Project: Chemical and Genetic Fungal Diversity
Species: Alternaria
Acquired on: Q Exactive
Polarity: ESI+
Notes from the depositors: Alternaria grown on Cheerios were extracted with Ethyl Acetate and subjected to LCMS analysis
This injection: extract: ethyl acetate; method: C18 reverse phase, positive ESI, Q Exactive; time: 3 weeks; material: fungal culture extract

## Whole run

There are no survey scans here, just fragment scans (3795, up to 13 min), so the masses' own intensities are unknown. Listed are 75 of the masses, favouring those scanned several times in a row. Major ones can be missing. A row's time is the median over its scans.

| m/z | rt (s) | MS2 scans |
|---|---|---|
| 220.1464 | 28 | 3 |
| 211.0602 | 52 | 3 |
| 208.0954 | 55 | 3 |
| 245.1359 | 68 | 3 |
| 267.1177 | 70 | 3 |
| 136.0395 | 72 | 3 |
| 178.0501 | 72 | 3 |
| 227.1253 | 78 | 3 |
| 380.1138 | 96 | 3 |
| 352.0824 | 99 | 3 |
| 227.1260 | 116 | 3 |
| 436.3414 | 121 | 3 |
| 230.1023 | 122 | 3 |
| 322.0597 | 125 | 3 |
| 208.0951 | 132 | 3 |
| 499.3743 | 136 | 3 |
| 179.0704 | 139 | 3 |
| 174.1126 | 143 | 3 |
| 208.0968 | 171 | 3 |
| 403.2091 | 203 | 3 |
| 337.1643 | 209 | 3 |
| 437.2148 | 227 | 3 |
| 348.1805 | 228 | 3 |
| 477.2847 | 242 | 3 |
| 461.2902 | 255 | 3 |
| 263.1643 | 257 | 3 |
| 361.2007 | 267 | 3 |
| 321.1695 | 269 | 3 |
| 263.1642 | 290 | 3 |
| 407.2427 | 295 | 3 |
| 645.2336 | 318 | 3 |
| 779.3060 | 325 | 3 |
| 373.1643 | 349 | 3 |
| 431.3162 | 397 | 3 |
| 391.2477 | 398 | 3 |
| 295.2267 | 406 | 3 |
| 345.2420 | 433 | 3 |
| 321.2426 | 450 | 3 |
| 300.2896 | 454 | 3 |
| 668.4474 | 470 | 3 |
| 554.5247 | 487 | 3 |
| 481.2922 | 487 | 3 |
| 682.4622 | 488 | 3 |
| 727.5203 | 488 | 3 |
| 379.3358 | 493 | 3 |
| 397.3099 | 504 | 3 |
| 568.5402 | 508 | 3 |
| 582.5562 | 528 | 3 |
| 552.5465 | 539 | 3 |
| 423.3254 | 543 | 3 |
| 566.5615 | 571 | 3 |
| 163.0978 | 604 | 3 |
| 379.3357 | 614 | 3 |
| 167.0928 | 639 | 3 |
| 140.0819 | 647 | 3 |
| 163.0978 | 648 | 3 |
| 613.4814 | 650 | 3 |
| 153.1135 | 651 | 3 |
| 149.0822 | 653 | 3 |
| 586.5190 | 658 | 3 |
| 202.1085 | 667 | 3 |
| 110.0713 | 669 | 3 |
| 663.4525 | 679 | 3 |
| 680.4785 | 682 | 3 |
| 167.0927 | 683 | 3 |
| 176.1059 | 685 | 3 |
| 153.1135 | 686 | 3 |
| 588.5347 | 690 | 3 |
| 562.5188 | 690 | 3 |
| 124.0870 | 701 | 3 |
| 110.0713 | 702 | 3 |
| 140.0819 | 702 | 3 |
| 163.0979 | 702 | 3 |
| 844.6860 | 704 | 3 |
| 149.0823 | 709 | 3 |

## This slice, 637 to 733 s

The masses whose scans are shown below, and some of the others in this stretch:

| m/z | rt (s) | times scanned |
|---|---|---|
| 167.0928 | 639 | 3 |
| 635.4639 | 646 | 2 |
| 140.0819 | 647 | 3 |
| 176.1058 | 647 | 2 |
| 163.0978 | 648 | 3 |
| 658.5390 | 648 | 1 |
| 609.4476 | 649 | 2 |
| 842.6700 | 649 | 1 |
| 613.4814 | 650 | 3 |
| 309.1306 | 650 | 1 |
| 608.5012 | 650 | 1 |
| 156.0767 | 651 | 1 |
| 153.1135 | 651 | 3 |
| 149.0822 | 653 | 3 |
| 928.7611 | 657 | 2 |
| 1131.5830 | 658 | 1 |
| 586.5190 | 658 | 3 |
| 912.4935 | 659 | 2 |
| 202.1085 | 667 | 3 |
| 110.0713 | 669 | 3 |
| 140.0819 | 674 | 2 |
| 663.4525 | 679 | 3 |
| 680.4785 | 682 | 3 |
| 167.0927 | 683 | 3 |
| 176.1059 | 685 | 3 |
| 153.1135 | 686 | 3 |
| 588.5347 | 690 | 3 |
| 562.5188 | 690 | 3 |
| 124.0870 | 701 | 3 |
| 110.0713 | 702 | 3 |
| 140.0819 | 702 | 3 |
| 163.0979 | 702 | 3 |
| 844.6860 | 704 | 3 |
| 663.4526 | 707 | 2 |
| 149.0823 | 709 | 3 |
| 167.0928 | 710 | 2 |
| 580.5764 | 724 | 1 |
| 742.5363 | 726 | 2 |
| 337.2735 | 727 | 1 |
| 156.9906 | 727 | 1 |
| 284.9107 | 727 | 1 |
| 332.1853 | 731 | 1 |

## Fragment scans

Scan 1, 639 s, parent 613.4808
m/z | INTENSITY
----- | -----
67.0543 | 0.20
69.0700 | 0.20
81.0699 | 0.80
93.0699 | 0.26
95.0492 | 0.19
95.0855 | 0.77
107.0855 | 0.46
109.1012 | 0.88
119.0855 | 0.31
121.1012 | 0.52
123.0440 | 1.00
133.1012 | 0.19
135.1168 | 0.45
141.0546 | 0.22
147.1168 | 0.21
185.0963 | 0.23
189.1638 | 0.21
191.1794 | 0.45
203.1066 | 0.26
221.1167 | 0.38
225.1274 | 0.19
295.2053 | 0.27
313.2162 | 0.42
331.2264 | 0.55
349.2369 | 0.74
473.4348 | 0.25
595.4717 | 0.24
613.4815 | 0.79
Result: Composition C37H66NaO5+; not identified further. This ion alone may not settle the call. Estimated probability 0.94.
Fragment ions:
  613.4815 = C37H66NaO5+ (precursor)
  595.4717 = C37H64NaO4+ (loss of H2O)
  473.4348 = C32H57O2+
  349.2369 = C21H33O4+
  331.2264 = C21H31O3+
  313.2162 = C21H29O2+
  295.2053 = C21H27O+
  225.1274 = C16H17O+
  221.1167 = C13H17O3+
  203.1066 = C13H15O2+
  191.1794 = C14H23+
  189.1638 = C14H21+
  185.0963 = C13H13O+
  147.1168 = C11H15+
  141.0546 = C7H9O3+
  135.1168 = C10H15+
  133.1012 = C10H13+
  123.0440 = C7H7O2+
  119.0855 = C9H11+
  109.1012 = C8H13+
  107.0855 = C8H11+
  95.0855 = C7H11+
  95.0492 = C6H7O+
  93.0699 = C7H9+
  81.0699 = C6H9+
  69.0700 = C5H9+
  67.0543 = C5H7+

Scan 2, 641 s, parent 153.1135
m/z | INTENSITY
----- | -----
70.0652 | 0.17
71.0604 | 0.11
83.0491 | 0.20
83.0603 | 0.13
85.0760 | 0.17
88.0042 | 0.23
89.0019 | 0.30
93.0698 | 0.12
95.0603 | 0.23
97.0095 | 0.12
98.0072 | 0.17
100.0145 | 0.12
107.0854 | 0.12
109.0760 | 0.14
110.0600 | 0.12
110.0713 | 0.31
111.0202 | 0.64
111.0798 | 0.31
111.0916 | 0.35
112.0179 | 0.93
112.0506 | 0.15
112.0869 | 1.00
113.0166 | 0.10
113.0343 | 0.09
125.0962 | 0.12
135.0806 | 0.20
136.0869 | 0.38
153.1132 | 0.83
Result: Composition C7H13N4+; not identified further.

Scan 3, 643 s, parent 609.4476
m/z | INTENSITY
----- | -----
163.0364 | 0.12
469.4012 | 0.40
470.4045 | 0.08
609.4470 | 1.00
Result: Best ion formula, uncertain: C37H62NaO5+. This ion alone may not settle the call. Estimated probability 0.84.
Fragment ions:
  609.4470 = C37H62NaO5+ (precursor)
  469.4012 = C30H54NaO2+
  163.0364 = C7H8NaO3+

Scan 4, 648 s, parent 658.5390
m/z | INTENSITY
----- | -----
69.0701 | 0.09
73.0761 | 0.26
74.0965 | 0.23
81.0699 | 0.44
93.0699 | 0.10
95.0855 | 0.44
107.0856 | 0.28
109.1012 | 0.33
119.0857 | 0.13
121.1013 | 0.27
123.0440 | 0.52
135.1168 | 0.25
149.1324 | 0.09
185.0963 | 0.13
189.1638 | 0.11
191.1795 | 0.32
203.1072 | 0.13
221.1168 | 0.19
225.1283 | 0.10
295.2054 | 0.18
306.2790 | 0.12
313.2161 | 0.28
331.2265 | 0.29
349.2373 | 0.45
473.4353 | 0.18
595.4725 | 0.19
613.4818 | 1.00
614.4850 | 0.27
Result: Best ion formula, uncertain: C41H72NO5+. Estimated probability 0.56.
Fragment ions:
  613.4818 = C39H65O5+ (loss of C2H7N)
  595.4725 = C39H63O4+
  473.4353 = C32H57O2+
  349.2373 = C21H33O4+
  331.2265 = C21H31O3+
  313.2161 = C21H29O2+
  306.2790 = C20H36NO+
  295.2054 = C21H27O+
  225.1283 = C16H17O+
  221.1168 = C13H17O3+
  203.1072 = C13H15O2+
  191.1795 = C14H23+
  189.1638 = C14H21+
  185.0963 = C13H13O+
  149.1324 = C11H17+
  135.1168 = C10H15+
  123.0440 = C7H7O2+
  119.0857 = C9H11+
  109.1012 = C8H13+
  107.0856 = C8H11+
  95.0855 = C7H11+
  93.0699 = C7H9+
  81.0699 = C6H9+
  69.0701 = C5H9+

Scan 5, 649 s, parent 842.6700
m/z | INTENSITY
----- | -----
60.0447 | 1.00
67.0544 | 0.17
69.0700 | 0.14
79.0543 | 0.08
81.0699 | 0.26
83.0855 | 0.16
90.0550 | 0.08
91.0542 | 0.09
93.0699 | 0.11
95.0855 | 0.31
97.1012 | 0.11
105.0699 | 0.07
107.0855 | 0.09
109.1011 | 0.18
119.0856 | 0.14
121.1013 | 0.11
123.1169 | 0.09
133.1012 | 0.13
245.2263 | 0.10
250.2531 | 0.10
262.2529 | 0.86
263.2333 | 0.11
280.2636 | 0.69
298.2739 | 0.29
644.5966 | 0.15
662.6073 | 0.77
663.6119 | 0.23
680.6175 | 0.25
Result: Likely the lipid HexCer 42:2;O4 (C48H91NO10, [M+H]+). Estimated probability 0.72.
Fragment ions:
  680.6175 = C42H82NO5+
  662.6073 = C42H80NO4+
  644.5966 = C42H78NO3+
  298.2739 = C18H36NO2+
  280.2636 = C18H34NO+
  262.2529 = C18H32N+
  250.2531 = C17H32N+
  245.2263 = C18H29+
  133.1012 = C10H13+
  123.1169 = C9H15+
  119.0856 = C9H11+
  109.1011 = C8H13+
  107.0855 = C8H11+
  105.0699 = C8H9+
  97.1012 = C7H13+
  95.0855 = C7H11+
  93.0699 = C7H9+
  91.0542 = C7H7+
  90.0550 = C3H8NO2+
  83.0855 = C6H11+
  81.0699 = C6H9+
  79.0543 = C6H7+
  69.0700 = C5H9+
  67.0544 = C5H7+
  60.0447 = C2H6NO+

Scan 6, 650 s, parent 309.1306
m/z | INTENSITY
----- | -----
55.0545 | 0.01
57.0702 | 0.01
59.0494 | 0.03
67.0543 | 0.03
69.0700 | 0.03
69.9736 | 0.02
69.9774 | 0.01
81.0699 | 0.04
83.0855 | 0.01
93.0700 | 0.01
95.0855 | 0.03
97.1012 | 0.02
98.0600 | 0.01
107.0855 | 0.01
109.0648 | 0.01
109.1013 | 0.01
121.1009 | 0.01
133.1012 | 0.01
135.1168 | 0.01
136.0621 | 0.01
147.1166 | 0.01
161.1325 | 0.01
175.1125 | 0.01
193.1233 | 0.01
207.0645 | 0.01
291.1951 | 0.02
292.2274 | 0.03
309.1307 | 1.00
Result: C14H22NaO6+; most likely C14H22O6 as [M+Na]+. No structure assigned. Estimated probability 0.74.
Fragment ions:
  309.1307 = C14H22NaO6+ (precursor)
  207.0645 = C11H11O4+
  193.1233 = C12H17O2+
  175.1125 = C12H15O+
  161.1325 = C12H17+
  147.1166 = C11H15+
  135.1168 = C10H15+
  133.1012 = C10H13+
  109.1013 = C8H13+
  109.0648 = C7H9O+
  107.0855 = C8H11+
  97.1012 = C7H13+
  95.0855 = C7H11+
  93.0700 = C7H9+
  83.0855 = C6H11+
  81.0699 = C6H9+
  69.0700 = C5H9+
  67.0543 = C5H7+
  59.0494 = C3H7O+
  57.0702 = C4H9+
  55.0545 = C4H7+

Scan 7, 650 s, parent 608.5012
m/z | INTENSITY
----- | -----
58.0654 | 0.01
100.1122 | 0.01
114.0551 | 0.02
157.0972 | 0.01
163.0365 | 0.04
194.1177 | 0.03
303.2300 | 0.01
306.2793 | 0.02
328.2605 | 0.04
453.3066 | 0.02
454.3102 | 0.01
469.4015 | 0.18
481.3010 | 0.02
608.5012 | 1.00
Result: Best ion formula, uncertain: C38H67NNaO3+. Estimated probability 0.61.
Candidates for C38H67NO3 [M+Na]+, with the chance of each:
  CCCCCC=CCC=CCCCCCCCC(=O)NCCOC(=O)CCCCCCCC=CCC=CCCCCC (in silico) (0.16)
  something else (0.84)
Fragment ions:
  608.5012 = C38H67NNaO3+ (precursor)
  469.4015 = C30H54NaO2+
  328.2605 = C20H35NNaO+
  306.2793 = C20H36NO+
  303.2300 = C18H32NaO2+
  194.1177 = C11H16NO2+
  163.0365 = C7H8NaO3+
  114.0551 = C5H8NO2+

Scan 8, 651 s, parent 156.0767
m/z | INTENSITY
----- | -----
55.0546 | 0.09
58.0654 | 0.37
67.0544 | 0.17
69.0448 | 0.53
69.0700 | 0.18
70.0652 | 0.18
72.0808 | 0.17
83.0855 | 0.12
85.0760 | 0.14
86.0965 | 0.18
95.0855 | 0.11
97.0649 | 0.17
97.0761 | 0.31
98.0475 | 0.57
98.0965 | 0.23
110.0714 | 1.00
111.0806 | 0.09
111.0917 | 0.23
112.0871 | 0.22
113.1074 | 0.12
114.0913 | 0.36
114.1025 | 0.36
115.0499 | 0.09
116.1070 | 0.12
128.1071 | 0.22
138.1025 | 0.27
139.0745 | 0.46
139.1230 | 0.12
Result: Likely histidine, NC(Cc1c[nH]cn1)C(=O)O (C6H9N3O2, [M+H]+). Estimated probability 0.74.
Candidates for C6H9N3O2 [M+H]+, with the chance of each:
  histidine, NC(Cc1c[nH]cn1)C(=O)O (0.74)
  something else (0.26)
Fragment ions:
  139.0745 = C6H9N3O+•
  115.0499 = C4H7N2O2+ (loss of C2H3N)
  112.0871 = C5H10N3+ (loss of CO2)
  110.0714 = C5H8N3+ histidine immonium
  97.0761 = C5H9N2+ (loss of CHNO2)
  85.0760 = C4H9N2+ (loss of C2HNO2)
  72.0808 = C4H10N+ (loss of C2N2O2)
  70.0652 = C4H8N+ (loss of C2H2N2O2)
  69.0700 = C5H9+ (loss of CHN3O2)
  69.0448 = C3H5N2+ (loss of C3H5NO2)
  67.0544 = C5H7+ (loss of CH3N3O2)
  58.0654 = C3H8N+ (loss of C3H2N2O2)
  55.0546 = C4H7+

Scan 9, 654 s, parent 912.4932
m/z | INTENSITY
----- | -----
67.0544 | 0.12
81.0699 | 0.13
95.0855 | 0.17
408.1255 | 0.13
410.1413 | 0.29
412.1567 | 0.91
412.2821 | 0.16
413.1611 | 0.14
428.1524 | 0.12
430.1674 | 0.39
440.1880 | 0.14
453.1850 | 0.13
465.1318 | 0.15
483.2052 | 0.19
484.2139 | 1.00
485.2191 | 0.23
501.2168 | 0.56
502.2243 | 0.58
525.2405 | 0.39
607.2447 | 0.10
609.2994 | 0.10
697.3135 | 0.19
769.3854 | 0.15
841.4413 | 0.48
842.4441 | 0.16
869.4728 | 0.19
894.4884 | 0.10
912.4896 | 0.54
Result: Low-mass fragments fit 95.0855 C7H11+, 81.0699 C6H9+, 67.0544 C5H7+. Formula: undetermined. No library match.

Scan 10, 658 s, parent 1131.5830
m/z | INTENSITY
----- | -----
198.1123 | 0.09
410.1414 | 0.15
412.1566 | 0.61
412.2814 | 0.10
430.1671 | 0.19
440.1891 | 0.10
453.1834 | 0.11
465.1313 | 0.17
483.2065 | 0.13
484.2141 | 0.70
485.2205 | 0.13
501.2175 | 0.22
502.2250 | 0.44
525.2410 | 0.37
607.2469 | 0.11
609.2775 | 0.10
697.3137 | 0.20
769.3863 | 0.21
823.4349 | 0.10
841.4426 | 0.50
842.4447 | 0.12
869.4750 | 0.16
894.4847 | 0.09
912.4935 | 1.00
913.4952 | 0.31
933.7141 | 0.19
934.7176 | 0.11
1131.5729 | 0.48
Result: Formula: undetermined. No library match.

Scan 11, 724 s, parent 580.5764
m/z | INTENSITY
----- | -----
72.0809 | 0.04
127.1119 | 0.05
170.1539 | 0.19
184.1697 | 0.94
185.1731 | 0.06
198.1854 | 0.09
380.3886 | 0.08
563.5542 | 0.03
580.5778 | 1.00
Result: C36H74N3O2+; most likely C36H73N3O2 as [M+H]+. No structure assigned. Estimated probability 0.86. Class: Fatty Acyls.
Fragment ions:
  580.5778 = C36H74N3O2+ (precursor)
  380.3886 = C25H50NO+
  198.1854 = C12H24NO+
  184.1697 = C11H22NO+
  170.1539 = C10H20NO+
  127.1119 = C8H15O+

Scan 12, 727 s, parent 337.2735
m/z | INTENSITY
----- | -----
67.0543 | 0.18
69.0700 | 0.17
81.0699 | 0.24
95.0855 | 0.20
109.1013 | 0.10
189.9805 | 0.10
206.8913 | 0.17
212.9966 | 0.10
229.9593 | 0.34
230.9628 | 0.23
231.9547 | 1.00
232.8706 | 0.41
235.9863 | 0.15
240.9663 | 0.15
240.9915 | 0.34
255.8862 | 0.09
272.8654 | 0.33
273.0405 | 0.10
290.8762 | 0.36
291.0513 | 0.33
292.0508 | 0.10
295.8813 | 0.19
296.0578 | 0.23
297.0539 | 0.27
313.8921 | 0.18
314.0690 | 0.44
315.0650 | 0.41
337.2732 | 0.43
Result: Composition C21H37O3+; not identified further. A better scan would help confirm this. Some main peaks are unassigned, so the spectrum may be mixed.

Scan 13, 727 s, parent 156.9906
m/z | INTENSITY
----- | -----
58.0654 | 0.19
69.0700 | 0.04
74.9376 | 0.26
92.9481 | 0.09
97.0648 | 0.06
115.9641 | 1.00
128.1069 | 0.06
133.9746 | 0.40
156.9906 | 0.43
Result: Likely inorganic or metal-containing ion. Estimated probability 0.80.

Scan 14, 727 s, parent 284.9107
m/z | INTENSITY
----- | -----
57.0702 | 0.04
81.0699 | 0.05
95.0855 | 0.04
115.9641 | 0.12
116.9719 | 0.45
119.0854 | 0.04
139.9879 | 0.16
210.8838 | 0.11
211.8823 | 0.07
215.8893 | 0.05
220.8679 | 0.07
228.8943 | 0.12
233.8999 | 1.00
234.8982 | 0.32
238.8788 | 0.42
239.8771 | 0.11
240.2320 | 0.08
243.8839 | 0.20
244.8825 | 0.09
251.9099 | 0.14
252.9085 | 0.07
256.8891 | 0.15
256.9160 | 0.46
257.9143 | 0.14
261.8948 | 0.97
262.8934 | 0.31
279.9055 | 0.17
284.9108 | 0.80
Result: Likely inorganic or metal-containing ion. Estimated probability 0.80.

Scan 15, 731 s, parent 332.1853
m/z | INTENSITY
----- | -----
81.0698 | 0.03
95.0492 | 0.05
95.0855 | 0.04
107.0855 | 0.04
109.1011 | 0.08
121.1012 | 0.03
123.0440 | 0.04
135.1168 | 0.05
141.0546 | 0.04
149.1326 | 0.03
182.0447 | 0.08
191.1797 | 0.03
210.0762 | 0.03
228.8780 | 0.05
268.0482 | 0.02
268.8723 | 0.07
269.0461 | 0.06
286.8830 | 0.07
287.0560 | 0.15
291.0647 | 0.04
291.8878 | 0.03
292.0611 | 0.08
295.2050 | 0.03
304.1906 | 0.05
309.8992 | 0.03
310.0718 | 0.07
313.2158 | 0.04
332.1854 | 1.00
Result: Best ion formula, uncertain: C19H26NO4+.

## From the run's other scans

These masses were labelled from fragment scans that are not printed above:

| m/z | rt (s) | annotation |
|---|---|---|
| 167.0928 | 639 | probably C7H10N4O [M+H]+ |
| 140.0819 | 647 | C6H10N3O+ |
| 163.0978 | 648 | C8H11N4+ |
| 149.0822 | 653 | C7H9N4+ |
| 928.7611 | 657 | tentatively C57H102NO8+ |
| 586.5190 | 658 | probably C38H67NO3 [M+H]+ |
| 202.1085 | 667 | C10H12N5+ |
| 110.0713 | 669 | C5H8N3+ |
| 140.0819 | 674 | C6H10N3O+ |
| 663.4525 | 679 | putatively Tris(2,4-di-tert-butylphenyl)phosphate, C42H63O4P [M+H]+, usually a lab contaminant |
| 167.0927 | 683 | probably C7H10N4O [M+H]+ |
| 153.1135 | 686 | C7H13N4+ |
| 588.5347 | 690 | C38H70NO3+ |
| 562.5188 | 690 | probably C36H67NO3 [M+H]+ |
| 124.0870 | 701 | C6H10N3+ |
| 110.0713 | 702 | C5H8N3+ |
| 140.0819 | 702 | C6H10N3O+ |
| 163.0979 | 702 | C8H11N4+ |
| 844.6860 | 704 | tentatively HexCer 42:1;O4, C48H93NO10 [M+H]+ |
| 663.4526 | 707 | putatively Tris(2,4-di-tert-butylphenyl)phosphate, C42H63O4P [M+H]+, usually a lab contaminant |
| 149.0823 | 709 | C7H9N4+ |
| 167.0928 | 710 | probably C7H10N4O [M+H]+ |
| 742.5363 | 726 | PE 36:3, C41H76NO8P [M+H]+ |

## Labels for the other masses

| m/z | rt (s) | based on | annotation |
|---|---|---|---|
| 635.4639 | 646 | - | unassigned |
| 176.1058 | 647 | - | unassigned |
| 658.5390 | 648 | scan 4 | tentatively C41H72NO5+ |
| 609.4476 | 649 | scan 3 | tentatively C37H62NaO5+ |
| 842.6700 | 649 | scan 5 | likely HexCer 42:2;O4, C48H91NO10 [M+H]+ |
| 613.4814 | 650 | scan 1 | probably C37H66NaO5+ |
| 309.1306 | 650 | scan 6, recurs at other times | probably C14H22O6 [M+Na]+ (perhaps background, or a peak's tail) |
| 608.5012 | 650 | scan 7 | tentatively C38H67NNaO3+ |
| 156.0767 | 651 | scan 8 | likely histidine, C6H9N3O2 [M+H]+ |
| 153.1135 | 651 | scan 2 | probably C7H13N4+ |
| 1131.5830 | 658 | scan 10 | unassigned |
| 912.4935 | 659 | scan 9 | unassigned |
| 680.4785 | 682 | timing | probably [M+NH4]+ of the molecule that gives 663.4525 (putatively Tris(2,4-di-tert-butylphenyl)phosphate), usually a lab contaminant |
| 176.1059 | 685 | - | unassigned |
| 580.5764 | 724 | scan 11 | probably C36H73N3O2 [M+H]+ |
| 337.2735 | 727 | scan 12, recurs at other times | probably C21H37O3+ (the spectrum may be mixed) (perhaps background, or a peak's tail) |
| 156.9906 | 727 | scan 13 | probably an inorganic or metal-containing ion |
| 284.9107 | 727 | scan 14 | probably an inorganic or metal-containing ion |
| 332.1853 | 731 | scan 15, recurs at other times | tentatively C19H26NO4+ (perhaps background, or a peak's tail) |

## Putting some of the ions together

- At 679 s, 2 masses probably come from one molecule, putatively Tris(2,4-di-tert-butylphenyl)phosphate (C42H63O4P), usually a lab contaminant: 663.4525 [M+H]+ and 680.4785 [M+NH4]+.